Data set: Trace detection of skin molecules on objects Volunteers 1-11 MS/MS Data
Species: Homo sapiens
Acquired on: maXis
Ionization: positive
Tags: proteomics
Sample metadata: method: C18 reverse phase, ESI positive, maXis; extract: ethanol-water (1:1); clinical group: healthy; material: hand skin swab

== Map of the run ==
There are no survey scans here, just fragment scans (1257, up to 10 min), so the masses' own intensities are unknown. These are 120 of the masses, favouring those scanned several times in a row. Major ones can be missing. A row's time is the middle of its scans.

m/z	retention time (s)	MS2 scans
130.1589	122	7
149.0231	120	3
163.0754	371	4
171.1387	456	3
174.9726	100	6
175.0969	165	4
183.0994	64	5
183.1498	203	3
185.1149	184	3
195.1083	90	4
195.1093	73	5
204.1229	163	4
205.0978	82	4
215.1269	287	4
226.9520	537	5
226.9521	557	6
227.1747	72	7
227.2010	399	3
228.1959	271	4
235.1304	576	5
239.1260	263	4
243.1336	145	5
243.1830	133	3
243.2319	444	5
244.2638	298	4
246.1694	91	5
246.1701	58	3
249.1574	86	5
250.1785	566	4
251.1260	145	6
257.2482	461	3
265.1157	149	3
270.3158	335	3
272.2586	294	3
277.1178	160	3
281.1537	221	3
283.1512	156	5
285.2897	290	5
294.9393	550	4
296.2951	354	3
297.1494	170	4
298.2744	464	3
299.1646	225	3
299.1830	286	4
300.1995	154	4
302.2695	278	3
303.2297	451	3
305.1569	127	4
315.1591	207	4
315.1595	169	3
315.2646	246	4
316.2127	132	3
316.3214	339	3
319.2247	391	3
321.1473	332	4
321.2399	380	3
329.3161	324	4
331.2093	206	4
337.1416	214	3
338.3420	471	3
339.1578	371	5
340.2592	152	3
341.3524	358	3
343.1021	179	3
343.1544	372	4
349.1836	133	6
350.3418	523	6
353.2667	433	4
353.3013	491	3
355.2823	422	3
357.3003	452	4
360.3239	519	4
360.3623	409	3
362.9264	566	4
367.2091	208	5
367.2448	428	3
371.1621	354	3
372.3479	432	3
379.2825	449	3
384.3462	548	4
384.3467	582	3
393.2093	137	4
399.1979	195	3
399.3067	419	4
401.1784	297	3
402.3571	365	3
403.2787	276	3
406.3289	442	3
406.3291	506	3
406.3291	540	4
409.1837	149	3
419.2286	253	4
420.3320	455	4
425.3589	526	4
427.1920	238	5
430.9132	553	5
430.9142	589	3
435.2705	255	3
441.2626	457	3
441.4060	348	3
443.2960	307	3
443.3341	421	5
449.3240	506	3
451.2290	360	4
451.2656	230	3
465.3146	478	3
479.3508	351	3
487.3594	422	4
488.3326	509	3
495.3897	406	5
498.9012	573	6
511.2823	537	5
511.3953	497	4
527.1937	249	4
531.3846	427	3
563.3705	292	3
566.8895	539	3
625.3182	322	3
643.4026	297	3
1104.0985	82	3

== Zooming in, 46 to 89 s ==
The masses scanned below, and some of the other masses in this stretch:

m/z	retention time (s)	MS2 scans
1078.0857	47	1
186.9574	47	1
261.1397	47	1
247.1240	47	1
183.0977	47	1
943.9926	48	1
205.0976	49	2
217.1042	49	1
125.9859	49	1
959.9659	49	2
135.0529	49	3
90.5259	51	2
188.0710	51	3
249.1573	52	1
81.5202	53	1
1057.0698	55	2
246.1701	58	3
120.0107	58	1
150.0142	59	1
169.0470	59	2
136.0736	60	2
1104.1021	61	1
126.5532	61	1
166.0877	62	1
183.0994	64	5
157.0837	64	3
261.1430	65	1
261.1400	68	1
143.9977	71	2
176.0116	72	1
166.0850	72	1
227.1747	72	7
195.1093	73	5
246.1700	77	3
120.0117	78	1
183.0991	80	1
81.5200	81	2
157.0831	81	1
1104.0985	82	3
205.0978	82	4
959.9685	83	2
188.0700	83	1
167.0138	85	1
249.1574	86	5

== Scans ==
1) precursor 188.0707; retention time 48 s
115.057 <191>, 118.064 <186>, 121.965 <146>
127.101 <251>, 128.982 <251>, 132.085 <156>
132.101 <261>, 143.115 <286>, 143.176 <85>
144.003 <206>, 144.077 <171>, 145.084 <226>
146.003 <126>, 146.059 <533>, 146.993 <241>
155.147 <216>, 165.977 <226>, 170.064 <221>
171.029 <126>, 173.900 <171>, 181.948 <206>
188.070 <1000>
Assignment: Ion formula probably C11H10NO2+. This scan alone may not settle the call. Some main peaks are unassigned, so the spectrum may be mixed.

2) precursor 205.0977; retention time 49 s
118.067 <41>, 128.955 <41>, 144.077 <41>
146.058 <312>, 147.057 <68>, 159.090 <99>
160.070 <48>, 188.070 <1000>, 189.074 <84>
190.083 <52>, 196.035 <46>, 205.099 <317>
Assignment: Likely Tryptophan, NC(Cc1c[nH]c2ccccc12)C(=O)O (C11H12N2O2, [M+H]+).
Fragment ions:
- m/z 188.070 C11H10NO2+ (NH3 lost)
- m/z 205.099 C11H13N2O2+ precursor
Structure candidates for C11H12N2O2 [M+H]+, most likely first:
- 0.89 Tryptophan, NC(Cc1c[nH]c2ccccc12)C(=O)O
- 0.11 none of these

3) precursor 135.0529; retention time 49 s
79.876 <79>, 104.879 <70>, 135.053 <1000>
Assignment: Ion formula probably C5H8N2NaO+. This ion alone may not settle the call.

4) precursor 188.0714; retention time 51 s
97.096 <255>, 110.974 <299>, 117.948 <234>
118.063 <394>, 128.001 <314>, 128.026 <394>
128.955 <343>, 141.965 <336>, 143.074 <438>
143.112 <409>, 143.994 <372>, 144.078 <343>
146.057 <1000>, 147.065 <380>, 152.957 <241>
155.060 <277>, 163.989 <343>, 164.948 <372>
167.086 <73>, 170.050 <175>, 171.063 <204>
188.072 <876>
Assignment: Elutes with scan 2, and together they fit one molecule, C11H12N2O2, as [M+H]+ there and [M+H-NH3]+ here. That would make the ion C11H10NO2+.

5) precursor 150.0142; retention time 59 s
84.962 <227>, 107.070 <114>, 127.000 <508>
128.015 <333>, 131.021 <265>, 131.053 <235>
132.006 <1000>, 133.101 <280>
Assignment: Not annotated.

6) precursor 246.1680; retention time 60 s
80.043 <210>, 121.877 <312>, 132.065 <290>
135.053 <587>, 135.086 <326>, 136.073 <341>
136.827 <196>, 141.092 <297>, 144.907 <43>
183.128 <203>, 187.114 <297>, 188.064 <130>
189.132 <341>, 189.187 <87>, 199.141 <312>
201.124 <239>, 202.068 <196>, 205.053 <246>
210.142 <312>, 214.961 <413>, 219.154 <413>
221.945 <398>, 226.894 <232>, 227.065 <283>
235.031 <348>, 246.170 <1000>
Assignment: Precursor loses HCN to 219.154. By mass alone: 132.065 C5H10NO3+.

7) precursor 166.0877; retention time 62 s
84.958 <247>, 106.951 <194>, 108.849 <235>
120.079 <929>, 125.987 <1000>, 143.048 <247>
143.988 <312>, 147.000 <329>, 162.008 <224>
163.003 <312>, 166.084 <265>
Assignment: The ion is C9H12NO2+. Some main peaks are unassigned, so the spectrum may be mixed.

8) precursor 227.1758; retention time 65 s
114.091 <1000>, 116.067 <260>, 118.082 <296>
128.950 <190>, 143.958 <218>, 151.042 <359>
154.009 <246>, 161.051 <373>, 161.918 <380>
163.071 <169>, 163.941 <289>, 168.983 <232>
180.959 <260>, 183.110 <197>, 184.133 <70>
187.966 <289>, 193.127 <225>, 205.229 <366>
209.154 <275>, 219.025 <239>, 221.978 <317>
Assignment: Ion formula probably C12H23N2O2+. This scan alone may not settle the call. Some main peaks are unassigned, so the spectrum may be mixed.

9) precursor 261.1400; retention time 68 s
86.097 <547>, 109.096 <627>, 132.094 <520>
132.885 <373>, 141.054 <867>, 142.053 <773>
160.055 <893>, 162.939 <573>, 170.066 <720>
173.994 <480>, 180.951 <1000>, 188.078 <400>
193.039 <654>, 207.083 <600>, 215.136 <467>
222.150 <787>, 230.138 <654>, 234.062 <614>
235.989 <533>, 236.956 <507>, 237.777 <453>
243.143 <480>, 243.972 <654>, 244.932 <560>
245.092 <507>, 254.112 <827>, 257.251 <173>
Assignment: Precursor loses C5H7NO3 to 132.094. By mass alone: 86.097 C5H12N+.

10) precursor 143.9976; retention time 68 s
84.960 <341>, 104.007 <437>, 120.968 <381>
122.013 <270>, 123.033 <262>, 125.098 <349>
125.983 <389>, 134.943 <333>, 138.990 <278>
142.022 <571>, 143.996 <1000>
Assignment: Likely inorganic or metal-containing ion. This scan alone may not settle the call.

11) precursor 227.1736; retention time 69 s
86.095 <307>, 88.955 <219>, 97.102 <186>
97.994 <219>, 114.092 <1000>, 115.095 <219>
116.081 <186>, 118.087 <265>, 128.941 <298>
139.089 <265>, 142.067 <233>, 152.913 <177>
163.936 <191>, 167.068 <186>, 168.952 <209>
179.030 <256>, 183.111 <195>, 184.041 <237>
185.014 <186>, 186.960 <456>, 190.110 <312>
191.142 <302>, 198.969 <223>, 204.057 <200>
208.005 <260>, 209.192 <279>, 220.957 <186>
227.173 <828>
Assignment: Possibly a dimer of the ion at 114.092. By mass alone: 118.087 C5H12NO2+.

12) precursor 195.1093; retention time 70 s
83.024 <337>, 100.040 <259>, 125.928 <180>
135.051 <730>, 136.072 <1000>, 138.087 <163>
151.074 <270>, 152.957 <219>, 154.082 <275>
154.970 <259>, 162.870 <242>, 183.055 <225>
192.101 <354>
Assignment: By mass alone: 100.040 C4H6NO2+.

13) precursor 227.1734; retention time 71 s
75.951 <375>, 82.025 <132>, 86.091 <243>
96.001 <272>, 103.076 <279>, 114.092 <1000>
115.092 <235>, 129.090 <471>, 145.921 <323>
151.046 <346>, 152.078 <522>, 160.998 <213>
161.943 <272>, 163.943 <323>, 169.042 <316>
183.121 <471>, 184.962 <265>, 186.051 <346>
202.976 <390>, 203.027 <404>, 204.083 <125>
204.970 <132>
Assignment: Possibly a dimer of the ion at 114.092. By mass alone: 103.076 C5H11O2+.

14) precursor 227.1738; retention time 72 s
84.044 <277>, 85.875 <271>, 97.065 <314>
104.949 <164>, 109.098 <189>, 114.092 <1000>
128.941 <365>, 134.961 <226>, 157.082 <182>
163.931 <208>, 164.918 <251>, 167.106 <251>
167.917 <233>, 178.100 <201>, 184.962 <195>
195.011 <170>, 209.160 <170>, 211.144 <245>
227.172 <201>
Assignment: Possibly a dimer of the ion at 114.092. Precursor loses H2O to 209.160. By mass alone: 84.044 C4H6NO+.

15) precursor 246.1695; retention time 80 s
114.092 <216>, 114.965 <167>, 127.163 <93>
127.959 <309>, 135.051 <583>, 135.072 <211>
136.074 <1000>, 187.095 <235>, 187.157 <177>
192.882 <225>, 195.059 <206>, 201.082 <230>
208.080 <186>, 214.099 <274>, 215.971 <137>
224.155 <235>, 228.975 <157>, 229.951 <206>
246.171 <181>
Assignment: Precursor loses C3H9N to 187.095. By mass alone: 114.092 C6H12NO+.

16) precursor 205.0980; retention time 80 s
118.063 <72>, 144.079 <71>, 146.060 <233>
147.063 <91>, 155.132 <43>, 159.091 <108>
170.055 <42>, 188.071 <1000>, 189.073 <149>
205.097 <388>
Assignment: Likely Tryptophan, NC(Cc1c[nH]c2ccccc12)C(=O)O (C11H12N2O2, [M+H]+). This scan alone may not settle the call.
Fragment ions:
- m/z 146.060 C9H8NO+ (C2H5NO lost)
- m/z 159.091 C10H11N2+ tryptophan immonium
- m/z 188.071 C11H10NO2+ (NH3 lost)
- m/z 205.097 C11H13N2O2+ precursor
Structure candidates for C11H12N2O2 [M+H]+, most likely first:
- 0.87 Tryptophan, NC(Cc1c[nH]c2ccccc12)C(=O)O
- 0.13 none of these

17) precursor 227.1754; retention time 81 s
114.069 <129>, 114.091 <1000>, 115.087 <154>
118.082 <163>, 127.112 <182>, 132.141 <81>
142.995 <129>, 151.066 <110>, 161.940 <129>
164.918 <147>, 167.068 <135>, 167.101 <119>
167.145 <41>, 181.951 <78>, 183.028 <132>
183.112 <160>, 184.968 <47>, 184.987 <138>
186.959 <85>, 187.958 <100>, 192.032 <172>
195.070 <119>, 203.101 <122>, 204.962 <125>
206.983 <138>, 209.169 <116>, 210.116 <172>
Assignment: Ion formula probably C12H23N2O2+. This scan alone may not settle the call.

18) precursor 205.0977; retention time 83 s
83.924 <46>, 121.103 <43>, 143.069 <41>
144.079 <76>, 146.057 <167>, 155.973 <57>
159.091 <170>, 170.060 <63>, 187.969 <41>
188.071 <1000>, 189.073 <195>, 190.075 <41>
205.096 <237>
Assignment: Likely Tryptophan, NC(Cc1c[nH]c2ccccc12)C(=O)O (C11H12N2O2, [M+H]+).
Fragment ions:
- m/z 159.091 C10H11N2+ tryptophan immonium
- m/z 170.060 C11H8NO+ (H2O + NH3 lost)
- m/z 188.071 C11H10NO2+ (NH3 lost)
- m/z 205.096 C11H13N2O2+ precursor
Structure candidates for C11H12N2O2 [M+H]+, most likely first:
- 0.88 Tryptophan, NC(Cc1c[nH]c2ccccc12)C(=O)O
- 0.12 none of these

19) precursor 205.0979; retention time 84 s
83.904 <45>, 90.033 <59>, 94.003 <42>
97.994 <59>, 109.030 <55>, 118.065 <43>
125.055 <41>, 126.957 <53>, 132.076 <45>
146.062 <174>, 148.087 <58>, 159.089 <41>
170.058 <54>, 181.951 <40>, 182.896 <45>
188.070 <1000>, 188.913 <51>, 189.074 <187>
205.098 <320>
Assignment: Likely Tryptophan, NC(Cc1c[nH]c2ccccc12)C(=O)O (C11H12N2O2, [M+H]+). This scan alone may not settle the call.
Fragment ions:
- m/z 90.033 C6H4N+
- m/z 118.065 C8H8N+ (piece *c1c[nH]c2ccccc12)
- m/z 188.070 C11H10NO2+ (NH3 lost)
- m/z 205.098 C11H13N2O2+ precursor
Structure candidates for C11H12N2O2 [M+H]+, most likely first:
- 0.87 Tryptophan, NC(Cc1c[nH]c2ccccc12)C(=O)O
- 0.13 none of these

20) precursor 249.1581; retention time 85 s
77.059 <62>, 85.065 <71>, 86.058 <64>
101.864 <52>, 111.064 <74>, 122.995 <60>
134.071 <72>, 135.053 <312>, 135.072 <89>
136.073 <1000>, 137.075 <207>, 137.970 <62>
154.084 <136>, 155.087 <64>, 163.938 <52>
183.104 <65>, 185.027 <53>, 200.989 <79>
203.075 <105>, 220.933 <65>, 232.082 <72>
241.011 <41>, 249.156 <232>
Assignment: By mass alone: 77.059 C3H9O2+.

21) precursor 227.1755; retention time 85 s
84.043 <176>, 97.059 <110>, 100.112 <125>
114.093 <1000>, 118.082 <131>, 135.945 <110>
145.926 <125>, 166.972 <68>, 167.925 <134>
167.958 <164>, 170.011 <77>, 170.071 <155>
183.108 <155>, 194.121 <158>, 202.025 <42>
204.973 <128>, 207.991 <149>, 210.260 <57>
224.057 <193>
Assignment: Ion formula probably C12H23N2O2+. This scan alone may not settle the call.

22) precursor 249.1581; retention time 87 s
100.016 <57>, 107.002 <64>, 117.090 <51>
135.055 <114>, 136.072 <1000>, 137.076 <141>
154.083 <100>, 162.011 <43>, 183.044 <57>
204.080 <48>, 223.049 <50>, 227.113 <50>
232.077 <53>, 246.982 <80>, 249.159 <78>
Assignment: Ion formula probably C12H22N2NaO2+. This ion alone may not settle the call.
Fragment ions:
- m/z 117.090 C6H13O2+
- m/z 136.072 C6H11NNaO+
- m/z 154.083 C6H13NNaO2+ (C6H9N lost)
- m/z 249.159 C12H22N2NaO2+ precursor

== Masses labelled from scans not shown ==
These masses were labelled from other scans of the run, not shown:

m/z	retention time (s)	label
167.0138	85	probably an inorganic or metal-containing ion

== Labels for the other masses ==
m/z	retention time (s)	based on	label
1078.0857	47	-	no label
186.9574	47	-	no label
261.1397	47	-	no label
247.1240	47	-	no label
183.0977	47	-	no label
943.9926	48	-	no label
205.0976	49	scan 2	likely Tryptophan, C11H12N2O2 [M+H]+
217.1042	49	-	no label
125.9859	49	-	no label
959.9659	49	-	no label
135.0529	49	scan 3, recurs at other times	tentatively C5H8N2NaO+ (perhaps background, or a peak's tail)
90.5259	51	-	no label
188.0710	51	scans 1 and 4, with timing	probably [M+H-NH3]+ of the molecule that gives 205.0976 (likely Tryptophan)
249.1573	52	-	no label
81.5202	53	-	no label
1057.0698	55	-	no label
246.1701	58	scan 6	no label
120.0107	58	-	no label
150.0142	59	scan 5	no label
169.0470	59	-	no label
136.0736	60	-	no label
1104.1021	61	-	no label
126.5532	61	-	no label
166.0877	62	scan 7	probably C9H12NO2+ (the spectrum may be mixed)
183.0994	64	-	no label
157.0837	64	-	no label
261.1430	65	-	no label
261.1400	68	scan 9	no label
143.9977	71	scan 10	probably an inorganic or metal-containing ion
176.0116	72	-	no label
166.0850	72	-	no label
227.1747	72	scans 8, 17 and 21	tentatively C12H23N2O2+ (the spectrum may be mixed)
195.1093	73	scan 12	no label
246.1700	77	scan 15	no label
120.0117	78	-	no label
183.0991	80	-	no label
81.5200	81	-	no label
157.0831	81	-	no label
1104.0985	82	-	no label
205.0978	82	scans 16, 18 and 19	likely Tryptophan, C11H12N2O2 [M+H]+
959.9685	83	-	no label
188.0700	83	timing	probably [M+H-NH3]+ of the molecule that gives 205.0978 (likely Tryptophan)
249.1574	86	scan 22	tentatively C12H22N2NaO2+

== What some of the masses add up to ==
- At 49 s, 2 masses probably come from one molecule, likely Tryptophan (C11H12N2O2): 205.0976 [M+H]+ and 188.0710 [M+H-NH3]+.
- At 82 s, 2 masses probably come from one molecule, likely Tryptophan (C11H12N2O2): 205.0978 [M+H]+ and 188.0700 [M+H-NH3]+.